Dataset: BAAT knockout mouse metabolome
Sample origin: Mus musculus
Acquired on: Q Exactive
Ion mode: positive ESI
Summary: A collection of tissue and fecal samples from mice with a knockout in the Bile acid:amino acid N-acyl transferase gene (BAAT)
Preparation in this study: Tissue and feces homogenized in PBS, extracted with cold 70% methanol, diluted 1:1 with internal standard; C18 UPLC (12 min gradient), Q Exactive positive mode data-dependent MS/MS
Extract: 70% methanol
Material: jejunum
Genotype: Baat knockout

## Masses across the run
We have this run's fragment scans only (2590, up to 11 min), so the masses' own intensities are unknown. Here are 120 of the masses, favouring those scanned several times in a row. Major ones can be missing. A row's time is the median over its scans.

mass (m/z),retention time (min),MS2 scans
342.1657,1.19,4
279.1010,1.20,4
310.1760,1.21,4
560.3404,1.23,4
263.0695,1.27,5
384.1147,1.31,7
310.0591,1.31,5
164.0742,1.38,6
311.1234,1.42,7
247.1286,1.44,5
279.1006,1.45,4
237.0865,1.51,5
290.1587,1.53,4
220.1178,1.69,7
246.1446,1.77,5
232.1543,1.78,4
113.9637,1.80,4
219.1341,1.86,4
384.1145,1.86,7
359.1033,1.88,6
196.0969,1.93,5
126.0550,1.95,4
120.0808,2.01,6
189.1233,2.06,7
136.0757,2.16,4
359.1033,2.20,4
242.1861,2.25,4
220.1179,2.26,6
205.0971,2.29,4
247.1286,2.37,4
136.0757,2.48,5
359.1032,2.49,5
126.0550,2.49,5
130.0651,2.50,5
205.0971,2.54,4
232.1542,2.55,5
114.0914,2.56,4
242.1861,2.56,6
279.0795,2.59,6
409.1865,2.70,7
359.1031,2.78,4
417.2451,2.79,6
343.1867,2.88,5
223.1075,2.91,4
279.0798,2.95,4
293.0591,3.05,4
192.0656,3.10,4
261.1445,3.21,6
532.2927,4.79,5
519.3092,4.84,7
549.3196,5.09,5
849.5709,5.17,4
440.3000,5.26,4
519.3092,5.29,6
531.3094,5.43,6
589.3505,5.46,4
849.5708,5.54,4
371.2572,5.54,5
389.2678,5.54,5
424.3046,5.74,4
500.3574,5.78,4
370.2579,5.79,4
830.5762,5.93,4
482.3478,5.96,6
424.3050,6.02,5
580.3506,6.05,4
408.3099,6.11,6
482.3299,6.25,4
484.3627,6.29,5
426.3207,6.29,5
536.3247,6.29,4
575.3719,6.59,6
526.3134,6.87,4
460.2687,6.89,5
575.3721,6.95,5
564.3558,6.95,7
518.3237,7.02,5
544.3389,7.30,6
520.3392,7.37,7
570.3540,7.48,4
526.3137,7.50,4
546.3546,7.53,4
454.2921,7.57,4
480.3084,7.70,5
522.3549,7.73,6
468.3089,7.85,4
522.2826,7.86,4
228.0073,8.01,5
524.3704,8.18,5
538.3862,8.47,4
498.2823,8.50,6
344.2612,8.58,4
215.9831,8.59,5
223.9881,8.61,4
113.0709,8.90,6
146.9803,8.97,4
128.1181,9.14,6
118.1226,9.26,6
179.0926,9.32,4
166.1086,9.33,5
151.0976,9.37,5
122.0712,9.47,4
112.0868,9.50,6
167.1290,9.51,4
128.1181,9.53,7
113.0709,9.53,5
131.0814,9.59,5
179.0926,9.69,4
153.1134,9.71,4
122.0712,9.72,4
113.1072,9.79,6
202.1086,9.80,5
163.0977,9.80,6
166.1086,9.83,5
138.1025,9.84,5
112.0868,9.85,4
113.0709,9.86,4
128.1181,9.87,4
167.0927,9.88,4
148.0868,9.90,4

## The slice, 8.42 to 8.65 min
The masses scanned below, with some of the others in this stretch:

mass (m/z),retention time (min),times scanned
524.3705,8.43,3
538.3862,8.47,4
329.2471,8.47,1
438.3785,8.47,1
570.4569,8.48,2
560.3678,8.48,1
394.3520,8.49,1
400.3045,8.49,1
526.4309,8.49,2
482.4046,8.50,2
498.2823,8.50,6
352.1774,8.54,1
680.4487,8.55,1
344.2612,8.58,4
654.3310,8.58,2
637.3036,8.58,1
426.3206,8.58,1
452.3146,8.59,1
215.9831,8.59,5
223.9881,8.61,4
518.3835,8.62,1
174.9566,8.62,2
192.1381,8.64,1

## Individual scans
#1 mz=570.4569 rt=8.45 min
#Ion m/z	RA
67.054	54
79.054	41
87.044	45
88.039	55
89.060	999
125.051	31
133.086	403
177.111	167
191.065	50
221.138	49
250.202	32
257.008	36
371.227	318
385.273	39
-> Ion C29H64NO9+, likely [M+NH4]+ of C29H60O9; structure open. Class: Organooxygen compounds.
Peak assignments:
m/z 371.227 C16H35O9+
m/z 221.138 C10H21O5+
m/z 177.111 C8H17O4+
m/z 133.086 C6H13O3+
m/z 89.060 C4H9O2+
m/z 87.044 C4H7O2+
m/z 79.054 C6H7+
m/z 67.054 C5H7+
Possible structures for C29H60O9 [M+NH4]+ (probability):
CCCCCCCCCCCC(C)OCCOCCOCCOCCOCCOCCOCCOCCO 0.26
CCCCCCCCCCCCCOCCOCCOCCOCCOCCOCCOCCOCCO 0.14
CCCCCCCCCCC(CC)OCCOCCOCCOCCOCCOCCOCCOCCO (in silico) 0.04
CCCCCCC(CCCCCC)OCCOCCOCCOCCOCCOCCOCCOCCO (in silico) 0.03
something else 0.53

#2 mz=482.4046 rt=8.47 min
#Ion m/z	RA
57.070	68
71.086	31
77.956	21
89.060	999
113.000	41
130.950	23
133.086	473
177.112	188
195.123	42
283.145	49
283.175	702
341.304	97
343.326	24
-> Ion C25H56NO7+, likely [M+NH4]+ of C25H52O7; structure open. Class: Organooxygen compounds.
Peak assignments:
m/z 283.175 C12H27O7+
m/z 195.123 C8H19O5+
m/z 57.070 C4H9+
Possible structures for C25H52O7 [M+NH4]+ (probability):
CCCCCCCCCCCCCOCCOCCOCCOCCOCCOCCO 0.28
CCCCCCCCCCCC(C)OCCOCCOCCOCCOCCOCCO (in silico) 0.06
something else 0.66

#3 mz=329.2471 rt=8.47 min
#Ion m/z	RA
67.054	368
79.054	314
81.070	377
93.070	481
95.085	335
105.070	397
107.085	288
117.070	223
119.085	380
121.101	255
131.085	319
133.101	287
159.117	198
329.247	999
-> Composition C22H33O2+; not identified further. Class: Fatty Acyls.
Peak assignments:
m/z 329.247 C22H33O2+ (precursor)
m/z 159.117 C12H15+
m/z 133.101 C10H13+
m/z 131.085 C10H11+
m/z 121.101 C9H13+
m/z 119.085 C9H11+
m/z 117.070 C9H9+
m/z 107.085 C8H11+
m/z 105.070 C8H9+
m/z 95.085 C7H11+
m/z 93.070 C7H9+
m/z 81.070 C6H9+
m/z 79.054 C6H7+
m/z 67.054 C5H7+

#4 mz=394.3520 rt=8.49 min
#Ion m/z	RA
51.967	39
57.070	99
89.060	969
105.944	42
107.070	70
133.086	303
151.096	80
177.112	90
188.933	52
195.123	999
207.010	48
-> Ion C21H48NO5+, likely [M+NH4]+ of C21H44O5; structure open. Class: Organooxygen compounds.
Peak assignments:
m/z 195.123 C8H19O5+
m/z 151.096 C6H15O4+
m/z 107.070 C4H11O3+
m/z 57.070 C4H9+
Possible structures for C21H44O5 [M+NH4]+ (probability):
2-[2-[2-(2-tridecoxyethoxy)ethoxy]ethoxy]ethanol, CCCCCCCCCCCCCOCCOCCOCCOCCO 0.13
2-[2-[2-(2-tridecan-7-yloxyethoxy)ethoxy]ethoxy]ethanol, CCCCCCC(CCCCCC)OCCOCCOCCOCCO 0.06
CCCCCCCCCCCC(C)OCCOCCOCCOCCO (in silico) 0.04
something else 0.77

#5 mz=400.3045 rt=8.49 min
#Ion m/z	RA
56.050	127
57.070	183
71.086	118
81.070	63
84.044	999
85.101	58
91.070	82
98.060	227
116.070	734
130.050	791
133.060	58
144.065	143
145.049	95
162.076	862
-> Ion C22H42NO5+, likely [M+H]+ of C22H41NO5; structure open. Class: Carboxylic acids and derivatives.
Peak assignments:
m/z 162.076 C6H12NO4+
m/z 145.049 C6H9O4+
m/z 144.065 C6H10NO3+
m/z 130.050 C5H8NO3+
m/z 116.070 C5H10NO2+
m/z 98.060 C5H8NO+
m/z 85.101 C6H13+
m/z 84.044 C4H6NO+
m/z 81.070 C6H9+
m/z 71.086 C5H11+
m/z 57.070 C4H9+
m/z 56.050 C3H6N+
Possible structures for C22H41NO5 [M+H]+ (probability):
2-(hexadecanoylamino)-5-methoxy-5-oxopentanoic acid, CCCCCCCCCCCCCCCC(=O)NC(CCC(=O)OC)C(=O)O 0.13
aminoadipic acid-C16:0, CCCCCCCCCCCCCCCC(=O)NC(CCCC(=O)O)C(=O)O (in silico) 0.03
something else 0.84

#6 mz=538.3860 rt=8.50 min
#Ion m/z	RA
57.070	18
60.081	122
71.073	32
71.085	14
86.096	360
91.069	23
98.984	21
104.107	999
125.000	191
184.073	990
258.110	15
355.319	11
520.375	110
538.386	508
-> LPC 19:0, C27H56NO7P, [M+H]+; lysophosphatidylcholine by its class-specific fragments. Branching and the place of the chain on the backbone are not determined.
Peak assignments:
m/z 538.386 C27H57NO7P+ (precursor)
m/z 520.375 C27H55NO6P+ (loss of H2O)
m/z 184.073 C5H15NO4P+
m/z 125.000 C2H6O4P+
m/z 104.107 C5H14NO+
m/z 86.096 C5H12N+
m/z 60.081 C3H10N+

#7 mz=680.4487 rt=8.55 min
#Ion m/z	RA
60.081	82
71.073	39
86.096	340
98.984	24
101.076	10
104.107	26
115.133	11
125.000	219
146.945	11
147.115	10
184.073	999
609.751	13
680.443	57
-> Composition C34H67NO10P+; not identified further.
Peak assignments:
m/z 680.443 C34H67NO10P+ (precursor)
m/z 184.073 C5H15NO4P+
m/z 125.000 C2H6O4P+
m/z 86.096 C5H12N+
m/z 60.081 C3H10N+

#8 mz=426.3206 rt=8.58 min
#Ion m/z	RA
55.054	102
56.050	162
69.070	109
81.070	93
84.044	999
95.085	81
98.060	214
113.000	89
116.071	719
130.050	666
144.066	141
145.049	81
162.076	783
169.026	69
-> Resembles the [M+H]+ spectrum of FA 19:1 amide of aminoadipate (m/z 440.3370); the precursor differs by -CH2. Likely C24H43NO5, observed as [M+H]+. Probably one CH2 fewer (demethylated form or lower homolog); the site is not known. The formula is firmer than the structure.
Peak assignments:
m/z 162.076 C6H12NO4+
m/z 144.066 C6H10NO3+
m/z 130.050 C5H8NO3+
m/z 116.071 C5H10NO2+
m/z 98.060 C5H8NO+
m/z 95.085 C7H11+
m/z 84.044 C4H6NO+
m/z 81.070 C6H9+
m/z 69.070 C5H9+
m/z 56.050 C3H6N+
m/z 55.054 C4H7+

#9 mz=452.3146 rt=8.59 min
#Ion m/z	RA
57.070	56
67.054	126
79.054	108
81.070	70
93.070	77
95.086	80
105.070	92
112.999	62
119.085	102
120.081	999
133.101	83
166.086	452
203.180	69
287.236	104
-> Ion C29H42NO3+, likely [M+H]+ of C29H41NO3; structure open. Class: Carboxylic acids and derivatives.
Peak assignments:
m/z 287.236 C20H31O+
m/z 166.086 C9H12NO2+
m/z 133.101 C10H13+
m/z 120.081 C8H10N+
m/z 119.085 C9H11+
m/z 105.070 C8H9+
m/z 95.086 C7H11+
m/z 93.070 C7H9+
m/z 81.070 C6H9+
m/z 79.054 C6H7+
m/z 67.054 C5H7+
m/z 57.070 C4H9+

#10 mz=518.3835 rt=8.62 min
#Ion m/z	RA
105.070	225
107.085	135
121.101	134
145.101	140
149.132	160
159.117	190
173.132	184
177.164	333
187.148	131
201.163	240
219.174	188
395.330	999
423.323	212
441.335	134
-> Composition C31H52NO5+; not identified further.
Peak assignments:
m/z 441.335 C29H45O3+ (loss of C2H7NO2)
m/z 395.330 C28H43O+
m/z 219.174 C15H23O+
m/z 201.163 C15H21+
m/z 187.148 C14H19+
m/z 177.164 C13H21+
m/z 173.132 C13H17+
m/z 159.117 C12H15+
m/z 149.132 C11H17+
m/z 145.101 C11H13+
m/z 121.101 C9H13+
m/z 107.085 C8H11+
m/z 105.070 C8H9+

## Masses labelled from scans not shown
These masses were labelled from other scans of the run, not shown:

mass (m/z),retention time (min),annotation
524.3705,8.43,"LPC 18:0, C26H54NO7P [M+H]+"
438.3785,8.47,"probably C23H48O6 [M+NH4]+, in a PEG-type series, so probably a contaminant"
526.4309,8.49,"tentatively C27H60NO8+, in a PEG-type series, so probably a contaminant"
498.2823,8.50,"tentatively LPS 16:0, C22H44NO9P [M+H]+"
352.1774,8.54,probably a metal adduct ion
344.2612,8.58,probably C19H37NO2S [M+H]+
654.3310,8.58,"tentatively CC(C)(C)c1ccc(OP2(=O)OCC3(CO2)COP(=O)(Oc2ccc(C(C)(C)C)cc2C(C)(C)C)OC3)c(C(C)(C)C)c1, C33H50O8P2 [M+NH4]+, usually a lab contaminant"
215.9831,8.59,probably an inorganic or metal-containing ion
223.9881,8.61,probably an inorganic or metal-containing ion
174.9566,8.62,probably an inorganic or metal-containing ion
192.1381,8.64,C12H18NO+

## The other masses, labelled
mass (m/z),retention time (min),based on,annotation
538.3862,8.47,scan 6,"LPC 19:0, C27H56NO7P [M+H]+"
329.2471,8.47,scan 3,C22H33O2+
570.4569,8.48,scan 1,"probably C29H60O9 [M+NH4]+, in a PEG-type series, so probably a contaminant"
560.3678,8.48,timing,probably [M+Na]+ of the molecule that gives 538.3862 (LPC 19:0)
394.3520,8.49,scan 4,"probably C21H44O5 [M+NH4]+, in a PEG-type series, so probably a contaminant"
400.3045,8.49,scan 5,probably C22H41NO5 [M+H]+
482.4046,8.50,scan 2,"probably C25H52O7 [M+NH4]+, in a PEG-type series, so probably a contaminant"
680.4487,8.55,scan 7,C34H67NO10P+
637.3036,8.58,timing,"probably [M+H]+ of the molecule that gives 654.3310 (C33H50O8P2), usually a lab contaminant"
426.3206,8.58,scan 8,probably C24H43NO5 [M+H]+
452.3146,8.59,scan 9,probably C29H41NO3 [M+H]+
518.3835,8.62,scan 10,C31H52NO5+

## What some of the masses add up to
- At 8.47 min, 2 masses probably come from one molecule, LPC 19:0 (C27H56NO7P): 538.3862 [M+H]+ and 560.3678 [M+Na]+.
- At 8.58 min, 2 masses probably come from one molecule, tentatively CC(C)(C)c1ccc(OP2(=O)OCC3(CO2)COP(=O)(Oc2ccc(C(C)(C)C)cc2C(C)(C)C)OC3)c(C(C)(C)C)c1 (C33H50O8P2), usually a lab contaminant: 654.3310 [M+NH4]+ and 637.3036 [M+H]+.